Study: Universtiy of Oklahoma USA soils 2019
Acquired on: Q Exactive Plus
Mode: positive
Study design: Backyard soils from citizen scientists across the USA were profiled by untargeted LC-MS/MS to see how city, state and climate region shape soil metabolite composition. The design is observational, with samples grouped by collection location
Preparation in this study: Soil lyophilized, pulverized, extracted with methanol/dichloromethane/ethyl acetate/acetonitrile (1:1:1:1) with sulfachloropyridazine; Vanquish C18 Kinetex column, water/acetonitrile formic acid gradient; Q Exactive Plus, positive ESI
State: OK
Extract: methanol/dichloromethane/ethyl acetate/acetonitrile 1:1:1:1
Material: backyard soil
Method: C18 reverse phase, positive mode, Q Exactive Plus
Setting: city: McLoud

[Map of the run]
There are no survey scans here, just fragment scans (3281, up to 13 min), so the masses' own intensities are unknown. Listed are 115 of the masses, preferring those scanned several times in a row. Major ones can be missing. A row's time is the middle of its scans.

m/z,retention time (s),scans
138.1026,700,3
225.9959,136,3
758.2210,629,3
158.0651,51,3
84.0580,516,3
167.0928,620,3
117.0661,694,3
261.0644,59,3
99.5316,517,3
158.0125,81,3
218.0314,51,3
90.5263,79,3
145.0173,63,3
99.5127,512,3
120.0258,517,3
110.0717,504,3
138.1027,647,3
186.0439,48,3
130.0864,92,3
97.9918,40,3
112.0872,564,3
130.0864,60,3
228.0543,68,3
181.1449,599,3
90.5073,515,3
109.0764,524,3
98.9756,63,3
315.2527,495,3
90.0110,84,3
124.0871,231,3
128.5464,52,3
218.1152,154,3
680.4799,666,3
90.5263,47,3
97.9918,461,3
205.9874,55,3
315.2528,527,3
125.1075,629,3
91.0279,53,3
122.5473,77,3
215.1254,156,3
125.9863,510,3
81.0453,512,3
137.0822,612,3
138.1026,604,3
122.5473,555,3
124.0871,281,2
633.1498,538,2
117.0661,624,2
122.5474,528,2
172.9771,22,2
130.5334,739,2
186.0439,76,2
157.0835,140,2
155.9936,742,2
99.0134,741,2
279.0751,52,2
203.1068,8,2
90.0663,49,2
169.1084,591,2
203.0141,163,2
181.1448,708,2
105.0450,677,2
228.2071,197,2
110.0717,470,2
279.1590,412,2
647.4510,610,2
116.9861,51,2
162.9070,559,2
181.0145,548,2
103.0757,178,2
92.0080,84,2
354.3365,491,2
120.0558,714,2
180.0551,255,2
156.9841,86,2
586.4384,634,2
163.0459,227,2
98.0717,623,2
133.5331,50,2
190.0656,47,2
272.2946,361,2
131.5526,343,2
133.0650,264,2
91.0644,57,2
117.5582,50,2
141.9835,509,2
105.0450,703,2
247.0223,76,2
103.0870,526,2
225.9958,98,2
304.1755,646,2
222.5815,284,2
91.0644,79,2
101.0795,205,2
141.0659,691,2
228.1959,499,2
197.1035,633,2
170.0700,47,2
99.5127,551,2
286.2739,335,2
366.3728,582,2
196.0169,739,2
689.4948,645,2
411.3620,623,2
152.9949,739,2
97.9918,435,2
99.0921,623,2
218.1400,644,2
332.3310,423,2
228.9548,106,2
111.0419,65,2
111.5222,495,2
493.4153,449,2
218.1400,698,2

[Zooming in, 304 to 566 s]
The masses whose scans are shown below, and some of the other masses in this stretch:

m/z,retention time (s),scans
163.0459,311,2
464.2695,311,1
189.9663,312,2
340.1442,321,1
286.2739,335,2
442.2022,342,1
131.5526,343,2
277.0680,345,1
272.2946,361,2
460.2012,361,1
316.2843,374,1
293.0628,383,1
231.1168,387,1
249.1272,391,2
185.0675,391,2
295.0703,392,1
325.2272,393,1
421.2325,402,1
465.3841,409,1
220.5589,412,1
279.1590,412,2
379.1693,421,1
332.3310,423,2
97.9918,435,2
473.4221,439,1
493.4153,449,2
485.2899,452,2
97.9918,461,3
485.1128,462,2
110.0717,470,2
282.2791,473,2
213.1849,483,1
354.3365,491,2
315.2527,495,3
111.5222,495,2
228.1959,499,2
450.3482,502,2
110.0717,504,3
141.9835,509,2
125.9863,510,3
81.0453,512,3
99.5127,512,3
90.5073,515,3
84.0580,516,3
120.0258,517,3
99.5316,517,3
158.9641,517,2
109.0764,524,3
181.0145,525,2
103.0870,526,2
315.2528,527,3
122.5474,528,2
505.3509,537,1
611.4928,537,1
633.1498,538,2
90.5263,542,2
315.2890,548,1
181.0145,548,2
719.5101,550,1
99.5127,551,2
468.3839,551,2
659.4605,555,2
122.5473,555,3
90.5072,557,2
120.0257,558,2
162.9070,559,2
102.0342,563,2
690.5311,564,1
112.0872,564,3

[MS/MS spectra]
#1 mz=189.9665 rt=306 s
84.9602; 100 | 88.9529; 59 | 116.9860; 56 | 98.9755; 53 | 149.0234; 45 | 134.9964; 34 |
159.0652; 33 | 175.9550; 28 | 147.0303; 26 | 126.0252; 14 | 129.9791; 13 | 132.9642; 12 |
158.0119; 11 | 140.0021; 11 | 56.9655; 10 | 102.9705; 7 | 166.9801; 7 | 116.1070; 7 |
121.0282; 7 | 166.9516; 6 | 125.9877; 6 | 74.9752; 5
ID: Reads as inorganic or metal-containing ion. Confidence 0.80.

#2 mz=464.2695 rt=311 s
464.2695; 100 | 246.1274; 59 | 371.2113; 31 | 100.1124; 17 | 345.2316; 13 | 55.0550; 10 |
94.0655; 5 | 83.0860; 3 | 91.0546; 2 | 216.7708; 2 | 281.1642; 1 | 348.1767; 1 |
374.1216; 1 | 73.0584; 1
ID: Best ion formula, uncertain: C31H34N3O+. Confidence 0.78.
Fragment ions: 55.0550 C4H7+; 83.0860 C6H11+; 94.0655 C6H8N+; 100.1124 C6H14N+; 246.1274 C18H16N+; 345.2316 C24H29N2+; 371.2113 C25H27N2O+ (C6H7N lost); 464.2695 C31H34N3O+ (precursor)

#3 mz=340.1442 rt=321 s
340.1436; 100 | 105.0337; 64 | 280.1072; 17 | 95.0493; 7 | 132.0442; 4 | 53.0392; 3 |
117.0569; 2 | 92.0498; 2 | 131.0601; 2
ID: Likely formula C22H17N3O ([M+H]+, ion C22H18N3O+). Confidence 0.88.
Fragment ions: 53.0392 C4H5+; 95.0493 C6H7O+; 105.0337 C7H5O+; 132.0442 C8H6NO+; 340.1436 C22H18N3O+ (precursor)

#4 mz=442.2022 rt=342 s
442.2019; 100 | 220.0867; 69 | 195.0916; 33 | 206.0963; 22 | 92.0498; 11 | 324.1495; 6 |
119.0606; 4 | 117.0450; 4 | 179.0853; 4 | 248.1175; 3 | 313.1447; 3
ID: Likely formula C29H23N5 ([M+H]+, ion C29H24N5+). Confidence 0.94.
Fragment ions: 92.0498 C6H6N+; 117.0450 C7H5N2+; 119.0606 C7H7N2+; 179.0853 C14H11+; 195.0916 C13H11N2+; 206.0963 C15H12N+; 220.0867 C14H10N3+; 248.1175 C16H14N3+; 324.1495 C22H18N3+; 442.2019 C29H24N5+ (precursor)

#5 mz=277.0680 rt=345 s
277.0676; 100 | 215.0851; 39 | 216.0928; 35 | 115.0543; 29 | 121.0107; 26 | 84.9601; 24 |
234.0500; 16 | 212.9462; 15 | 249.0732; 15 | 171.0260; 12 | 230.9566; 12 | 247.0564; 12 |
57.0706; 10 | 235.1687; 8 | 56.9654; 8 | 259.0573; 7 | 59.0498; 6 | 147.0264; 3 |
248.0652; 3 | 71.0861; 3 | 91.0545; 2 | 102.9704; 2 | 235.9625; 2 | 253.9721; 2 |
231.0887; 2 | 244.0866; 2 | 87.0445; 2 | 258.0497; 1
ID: Likely formula C18H12OS ([M+H]+, ion C18H13OS+). Confidence 0.79.
Fragment ions: 91.0545 C7H7+; 115.0543 C9H7+; 121.0107 C7H5S+; 147.0264 C9H7S+; 171.0260 C11H7S+; 215.0851 C17H11+ (CH2OS lost); 216.0928 C17H12+•; 234.0500 C16H10S+•; 249.0732 C17H13S+ (CO lost); 259.0573 C18H11S+ (H2O lost); 277.0676 C18H13OS+ (precursor)

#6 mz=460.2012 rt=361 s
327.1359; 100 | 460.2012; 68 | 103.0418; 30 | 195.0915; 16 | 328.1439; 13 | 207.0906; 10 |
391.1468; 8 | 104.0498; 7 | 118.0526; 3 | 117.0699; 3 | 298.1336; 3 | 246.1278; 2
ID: Low-mass fragments fit 104.0498 C7H6N+.

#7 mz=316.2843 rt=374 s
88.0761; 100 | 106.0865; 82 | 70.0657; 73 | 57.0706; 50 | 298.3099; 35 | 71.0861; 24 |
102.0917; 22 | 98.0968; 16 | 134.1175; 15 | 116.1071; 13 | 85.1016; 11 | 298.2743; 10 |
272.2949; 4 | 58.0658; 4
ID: The ion is C18H38NO3+. Confidence 1.00.
Fragment ions: 57.0706 C4H9+; 70.0657 C4H8N+; 71.0861 C5H11+; 85.1016 C6H13+; 88.0761 C4H10NO+; 98.0968 C6H12N+; 102.0917 C5H12NO+; 106.0865 C4H12NO2+; 116.1071 C6H14NO+; 134.1175 C6H16NO2+; 298.2743 C18H36NO2+ (H2O lost)
Structure candidates for C18H37NO3 [M+H]+, most likely first: N,N-bis(2-hydroxyethyl)tetradecanamide, CCCCCCCCCCCCCC(=O)N(CCO)CCO (0.24); none of these (0.76)

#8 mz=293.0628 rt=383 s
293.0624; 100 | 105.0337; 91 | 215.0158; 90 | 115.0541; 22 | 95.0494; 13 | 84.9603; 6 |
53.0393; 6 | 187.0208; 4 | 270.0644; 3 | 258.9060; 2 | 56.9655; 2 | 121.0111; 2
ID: Likely formula C18H12O2S ([M+H]+, ion C18H13O2S+). Confidence 0.97.
Fragment ions: 53.0393 C4H5+; 95.0494 C6H7O+; 105.0337 C7H5O+; 115.0541 C9H7+; 215.0158 C12H7O2S+ (C6H6 lost); 293.0624 C18H13O2S+ (precursor)
Structure candidates for C18H12O2S [M+H]+, most likely first: (5-benzoylthiophen-2-yl)-phenylmethanone, O=C(c1ccccc1)c1ccc(C(=O)c2ccccc2)s1 (0.27); (4-benzoylthiophen-2-yl)-phenylmethanone, O=C(c1ccccc1)c1csc(C(=O)c2ccccc2)c1 (0.04); none of these (0.69)

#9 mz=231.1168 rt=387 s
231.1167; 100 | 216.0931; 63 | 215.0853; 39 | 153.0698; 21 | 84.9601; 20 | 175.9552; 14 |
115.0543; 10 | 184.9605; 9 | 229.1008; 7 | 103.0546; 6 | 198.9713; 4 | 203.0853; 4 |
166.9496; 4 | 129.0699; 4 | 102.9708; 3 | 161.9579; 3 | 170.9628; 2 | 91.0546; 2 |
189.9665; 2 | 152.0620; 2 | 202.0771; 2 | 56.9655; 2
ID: The ion is C18H15+. Confidence 1.00.
Fragment ions: 103.0546 C8H7+; 115.0543 C9H7+; 129.0699 C10H9+; 153.0698 C12H9+ (C6H6 lost); 203.0853 C16H11+ (C2H4 lost); 215.0853 C17H11+ (CH4 lost); 216.0931 C17H12+•; 231.1167 C18H15+ (precursor)

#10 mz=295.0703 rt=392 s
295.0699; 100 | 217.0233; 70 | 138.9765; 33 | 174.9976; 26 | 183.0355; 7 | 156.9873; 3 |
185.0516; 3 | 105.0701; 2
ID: Likely Triphenylphosphine sulfide, S=P(c1ccccc1)(c1ccccc1)c1ccccc1 (C18H15PS, [M+H]+). Confidence 0.80. Likely class: Benzene and substituted derivatives.
Fragment ions: 138.9765 C6H4PS+; 183.0355 C12H8P+; 185.0516 C12H10P+; 217.0233 C12H10PS+ (C6H6 lost); 295.0699 C18H16PS+ (precursor)
Structure candidates for C18H15PS [M+H]+, most likely first: Triphenylphosphine sulfide, S=P(c1ccccc1)(c1ccccc1)c1ccccc1 (0.80); 2-diphenylphosphanylbenzenethiol, Sc1ccccc1P(c1ccccc1)c1ccccc1 (0.04); none of these (0.16)

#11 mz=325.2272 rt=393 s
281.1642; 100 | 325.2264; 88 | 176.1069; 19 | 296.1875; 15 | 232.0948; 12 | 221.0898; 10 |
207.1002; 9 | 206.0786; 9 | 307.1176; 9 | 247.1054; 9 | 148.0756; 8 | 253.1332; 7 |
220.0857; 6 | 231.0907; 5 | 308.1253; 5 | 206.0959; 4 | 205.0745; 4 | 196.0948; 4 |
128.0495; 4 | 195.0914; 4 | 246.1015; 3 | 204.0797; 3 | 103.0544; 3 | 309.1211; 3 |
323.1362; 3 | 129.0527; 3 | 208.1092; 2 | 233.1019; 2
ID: Formula candidates: C21H29N2O+ 0.50.

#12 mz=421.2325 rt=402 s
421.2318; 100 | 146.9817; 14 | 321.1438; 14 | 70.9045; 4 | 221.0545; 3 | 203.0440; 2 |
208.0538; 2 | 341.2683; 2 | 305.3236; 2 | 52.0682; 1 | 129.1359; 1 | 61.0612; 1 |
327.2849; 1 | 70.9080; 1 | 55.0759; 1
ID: [M+Na]+ of C18H39O7P: Tri(butoxyethyl)phosphate, CCCCOCCOP(=O)(OCCOCCCC)OCCOCCCC, or an isomer much like it. Confidence 1.00. Likely class: Organic phosphoric acids and derivatives.
Fragment ions: 146.9817 C2H5NaO4P+; 203.0440 C6H13NaO4P+; 221.0545 C6H15NaO5P+; 321.1438 C12H27NaO6P+; 341.2683 C18H38NaO4+ (HPO3 lost); 421.2318 C18H39NaO7P+ (precursor)
Structure candidates for C18H39O7P [M+Na]+, most likely first: Tri(butoxyethyl)phosphate, CCCCOCCOP(=O)(OCCOCCCC)OCCOCCCC (0.44); none of these (0.56)

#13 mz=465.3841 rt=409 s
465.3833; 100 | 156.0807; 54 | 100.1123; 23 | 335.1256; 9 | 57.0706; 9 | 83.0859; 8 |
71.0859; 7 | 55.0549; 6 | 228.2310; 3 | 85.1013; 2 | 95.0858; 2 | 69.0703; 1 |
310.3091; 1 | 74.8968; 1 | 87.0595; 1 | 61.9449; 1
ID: Likely formula C31H49N2O ([M]+, ion C31H49N2O+). Confidence 0.96. Likely class: Pyridines and derivatives.
Fragment ions: 55.0549 C4H7+; 57.0706 C4H9+; 71.0859 C5H11+; 83.0859 C6H11+; 85.1013 C6H13+; 100.1123 C6H14N+; 156.0807 C11H10N+; 465.3833 C31H49N2O+ (precursor)

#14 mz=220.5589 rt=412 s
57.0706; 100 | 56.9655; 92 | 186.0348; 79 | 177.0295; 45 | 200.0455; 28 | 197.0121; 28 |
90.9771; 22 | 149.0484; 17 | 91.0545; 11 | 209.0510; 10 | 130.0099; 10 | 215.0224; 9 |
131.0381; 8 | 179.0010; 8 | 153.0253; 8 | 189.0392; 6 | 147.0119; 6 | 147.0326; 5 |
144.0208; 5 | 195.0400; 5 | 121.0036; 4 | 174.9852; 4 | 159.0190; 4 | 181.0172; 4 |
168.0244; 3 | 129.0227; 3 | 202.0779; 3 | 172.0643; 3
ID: No annotation.

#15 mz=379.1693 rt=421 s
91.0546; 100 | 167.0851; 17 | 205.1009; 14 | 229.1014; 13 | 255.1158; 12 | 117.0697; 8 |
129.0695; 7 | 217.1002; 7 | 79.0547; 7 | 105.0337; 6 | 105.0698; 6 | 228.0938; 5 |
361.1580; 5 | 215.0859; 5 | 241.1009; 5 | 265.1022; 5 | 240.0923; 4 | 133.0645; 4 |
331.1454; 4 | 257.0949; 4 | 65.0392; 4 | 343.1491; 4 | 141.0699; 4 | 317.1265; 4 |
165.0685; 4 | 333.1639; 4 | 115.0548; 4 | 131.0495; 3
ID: Formula candidates: C19H27N2O4S+ 0.67. Top candidate: [M+H]+ of C19H26N2O4S. If C19H27N2O4S+: assigned product ions: 361.1580 C19H25N2O3S+, 265.1022 C13H17N2O2S+, 257.0949 C11H17N2O3S+, 255.1158 C12H19N2O2S+, 241.1009 C11H17N2O2S+, 217.1002 C9H17N2O2S+, 133.0645 C9H9O+, 129.0695 C10H9+, 117.0697 C9H9+, 105.0698 C8H9+, 105.0337 C7H5O+, 91.0546 C7H7+, 79.0547 C6H7+, 65.0392 C5H5+.

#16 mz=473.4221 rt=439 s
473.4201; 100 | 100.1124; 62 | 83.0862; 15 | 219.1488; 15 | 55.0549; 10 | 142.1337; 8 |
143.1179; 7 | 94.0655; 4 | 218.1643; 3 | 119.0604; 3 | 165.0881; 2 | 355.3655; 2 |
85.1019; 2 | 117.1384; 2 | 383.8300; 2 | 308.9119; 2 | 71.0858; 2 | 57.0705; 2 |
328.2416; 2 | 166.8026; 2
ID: Formula candidates: C29H53N4O+ 0.60. Top candidate: [M+H]+ of C29H52N4O. If C29H53N4O+: peaks explained: 219.1488 C13H19N2O+, 218.1643 C13H20N3+, 143.1179 C7H15N2O+, 142.1337 C7H16N3+, 119.0604 C7H7N2+, 100.1124 C6H14N+, 94.0655 C6H8N+, 83.0862 C6H11+, 55.0549 C4H7+.

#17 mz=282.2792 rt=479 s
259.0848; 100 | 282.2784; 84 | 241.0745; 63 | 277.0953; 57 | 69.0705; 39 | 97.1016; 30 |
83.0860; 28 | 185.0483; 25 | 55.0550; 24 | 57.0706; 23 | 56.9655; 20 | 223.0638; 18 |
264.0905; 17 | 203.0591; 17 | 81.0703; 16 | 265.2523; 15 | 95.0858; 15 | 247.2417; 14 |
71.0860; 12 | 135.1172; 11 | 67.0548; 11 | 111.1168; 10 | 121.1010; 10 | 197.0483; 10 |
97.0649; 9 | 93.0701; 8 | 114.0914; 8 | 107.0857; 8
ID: The ion is C18H36NO+.

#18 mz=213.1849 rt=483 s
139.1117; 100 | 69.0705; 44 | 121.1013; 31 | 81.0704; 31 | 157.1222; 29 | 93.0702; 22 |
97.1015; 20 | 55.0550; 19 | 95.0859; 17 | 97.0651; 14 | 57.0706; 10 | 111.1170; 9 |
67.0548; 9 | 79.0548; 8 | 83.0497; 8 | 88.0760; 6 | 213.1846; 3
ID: Likely formula C13H24O2 ([M+H]+, ion C13H25O2+). Confidence 0.75.
Fragment ions: 55.0550 C4H7+; 57.0706 C4H9+; 67.0548 C5H7+; 69.0705 C5H9+; 79.0548 C6H7+; 81.0704 C6H9+; 83.0497 C5H7O+; 93.0702 C7H9+; 95.0859 C7H11+; 97.0651 C6H9O+; 97.1015 C7H13+; 111.1170 C8H15+; 139.1117 C9H15O+ (C4H10O lost); 157.1222 C9H17O2+ (C4H8 lost); 213.1846 C13H25O2+ (precursor)

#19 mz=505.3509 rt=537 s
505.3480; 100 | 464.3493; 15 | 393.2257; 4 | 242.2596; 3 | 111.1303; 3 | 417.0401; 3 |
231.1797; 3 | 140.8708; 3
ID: Formula candidates: C34H49OS+ 0.34.

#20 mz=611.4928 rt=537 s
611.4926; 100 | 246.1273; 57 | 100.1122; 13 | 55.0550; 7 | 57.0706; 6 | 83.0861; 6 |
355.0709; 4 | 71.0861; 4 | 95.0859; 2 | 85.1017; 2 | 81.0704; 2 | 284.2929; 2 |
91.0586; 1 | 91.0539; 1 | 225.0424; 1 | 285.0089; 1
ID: Low-mass fragments fit 100.1122 C6H14N+, 83.0861 C6H11+, 71.0861 C5H11+, 57.0706 C4H9+, 55.0550 C4H7+.

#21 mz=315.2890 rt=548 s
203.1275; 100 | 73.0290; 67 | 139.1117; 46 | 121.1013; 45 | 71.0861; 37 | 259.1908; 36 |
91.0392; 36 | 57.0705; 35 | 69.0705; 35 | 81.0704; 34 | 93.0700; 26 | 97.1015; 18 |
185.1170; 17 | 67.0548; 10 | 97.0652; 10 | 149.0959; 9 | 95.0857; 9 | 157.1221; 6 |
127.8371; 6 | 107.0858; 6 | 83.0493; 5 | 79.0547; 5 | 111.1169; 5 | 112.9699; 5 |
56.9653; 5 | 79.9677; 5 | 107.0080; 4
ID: Likely formula C19H38O3 ([M+H]+, ion C19H39O3+). This scan alone may not settle the call. Confidence 0.91.
Fragment ions: 57.0705 C4H9+; 67.0548 C5H7+; 69.0705 C5H9+; 71.0861 C5H11+; 73.0290 C3H5O2+; 79.0547 C6H7+; 81.0704 C6H9+; 83.0493 C5H7O+; 91.0392 C3H7O3+; 93.0700 C7H9+; 95.0857 C7H11+; 97.0652 C6H9O+; 97.1015 C7H13+; 107.0858 C8H11+; 111.1169 C8H15+; 121.1013 C9H13+; 139.1117 C9H15O+; 157.1221 C9H17O2+
Structure candidates for C19H38O3 [M+H]+, most likely first: hexadecyl 3-hydroxypropanoate, CCCCCCCCCCCCCCCCOC(=O)CCO (0.19); hexadecyl 2-hydroxypropanoate, CCCCCCCCCCCCCCCCOC(=O)C(C)O (0.05); none of these (0.76)

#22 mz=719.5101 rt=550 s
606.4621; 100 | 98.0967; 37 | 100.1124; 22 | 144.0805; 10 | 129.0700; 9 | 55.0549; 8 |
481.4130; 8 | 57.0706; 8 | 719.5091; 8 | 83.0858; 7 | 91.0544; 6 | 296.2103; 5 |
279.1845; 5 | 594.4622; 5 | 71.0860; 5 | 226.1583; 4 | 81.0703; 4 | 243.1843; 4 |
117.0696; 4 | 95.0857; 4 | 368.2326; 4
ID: Low-mass fragments fit 144.0805 C10H10N+, 129.0700 C10H9+, 100.1124 C6H14N+, 98.0967 C6H12N+, 91.0544 C7H7+, 83.0858 C6H11+, 57.0706 C4H9+, 55.0549 C4H7+.

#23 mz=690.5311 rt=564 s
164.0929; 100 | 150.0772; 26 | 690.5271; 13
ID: Best ion formula, uncertain: C41H72NO7+. Confidence 0.54.
Fragment ions: 150.0772 C5H12NO4+; 164.0929 C6H14NO4+; 690.5271 C41H72NO7+ (precursor)

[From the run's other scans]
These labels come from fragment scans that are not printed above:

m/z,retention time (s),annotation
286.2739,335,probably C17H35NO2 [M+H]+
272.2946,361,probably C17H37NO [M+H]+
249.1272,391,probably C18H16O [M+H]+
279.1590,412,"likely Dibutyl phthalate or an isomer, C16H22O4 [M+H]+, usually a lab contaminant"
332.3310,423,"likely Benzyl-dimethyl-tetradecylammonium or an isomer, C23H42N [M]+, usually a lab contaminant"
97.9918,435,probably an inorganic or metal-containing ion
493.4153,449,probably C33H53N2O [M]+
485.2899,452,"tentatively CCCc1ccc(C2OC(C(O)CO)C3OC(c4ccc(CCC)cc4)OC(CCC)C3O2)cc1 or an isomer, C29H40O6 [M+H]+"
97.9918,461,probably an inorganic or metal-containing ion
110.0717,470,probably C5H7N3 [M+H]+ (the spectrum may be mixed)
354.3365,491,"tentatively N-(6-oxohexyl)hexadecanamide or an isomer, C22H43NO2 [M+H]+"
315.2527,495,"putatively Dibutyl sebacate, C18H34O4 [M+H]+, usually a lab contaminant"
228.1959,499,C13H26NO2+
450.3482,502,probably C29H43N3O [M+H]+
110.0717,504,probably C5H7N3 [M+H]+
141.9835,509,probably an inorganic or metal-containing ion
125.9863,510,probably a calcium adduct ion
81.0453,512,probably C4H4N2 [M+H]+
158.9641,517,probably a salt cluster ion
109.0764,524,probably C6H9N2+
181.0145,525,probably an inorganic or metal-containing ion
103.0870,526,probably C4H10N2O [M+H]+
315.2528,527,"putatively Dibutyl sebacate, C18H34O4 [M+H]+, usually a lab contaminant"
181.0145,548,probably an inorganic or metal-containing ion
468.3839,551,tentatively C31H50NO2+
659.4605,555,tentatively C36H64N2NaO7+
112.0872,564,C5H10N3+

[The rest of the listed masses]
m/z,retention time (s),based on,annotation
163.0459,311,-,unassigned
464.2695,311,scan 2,tentatively C31H34N3O+
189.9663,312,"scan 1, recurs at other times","probably an inorganic or metal-containing ion (perhaps background, or a peak's tail)"
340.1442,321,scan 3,probably C22H17N3O [M+H]+
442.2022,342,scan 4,probably C29H23N5 [M+H]+
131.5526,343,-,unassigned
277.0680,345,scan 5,probably C18H12OS [M+H]+
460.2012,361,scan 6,unassigned
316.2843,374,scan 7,C18H38NO3+
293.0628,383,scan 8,probably C18H12O2S [M+H]+
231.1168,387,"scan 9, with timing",probably [M+H-H2O]+ of the molecule that gives 249.1272 (C18H16O)
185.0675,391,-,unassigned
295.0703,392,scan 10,"likely Triphenylphosphine sulfide, C18H15PS [M+H]+, usually a lab contaminant"
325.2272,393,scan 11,unassigned
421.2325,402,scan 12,"Tri(butoxyethyl)phosphate or an isomer, C18H39O7P [M+Na]+, usually a lab contaminant"
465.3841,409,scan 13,probably C31H49N2O [M]+
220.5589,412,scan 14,unassigned
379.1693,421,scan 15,unassigned
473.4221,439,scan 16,unassigned
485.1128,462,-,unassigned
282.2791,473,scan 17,probably C18H36NO+
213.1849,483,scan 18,probably C13H24O2 [M+H]+
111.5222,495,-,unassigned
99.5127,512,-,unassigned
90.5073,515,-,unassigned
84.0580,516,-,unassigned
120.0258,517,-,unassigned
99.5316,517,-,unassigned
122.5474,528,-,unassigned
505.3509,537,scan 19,unassigned
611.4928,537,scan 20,unassigned
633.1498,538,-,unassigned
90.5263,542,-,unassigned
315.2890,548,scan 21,probably C19H38O3 [M+H]+
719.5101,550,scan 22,unassigned
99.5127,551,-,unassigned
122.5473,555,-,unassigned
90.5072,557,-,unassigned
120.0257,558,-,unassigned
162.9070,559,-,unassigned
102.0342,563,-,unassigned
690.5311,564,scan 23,tentatively C41H72NO7+

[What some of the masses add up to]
- At 391 s, 2 masses probably come from one molecule, C18H16O: 249.1272 [M+H]+ and 231.1168 [M+H-H2O]+.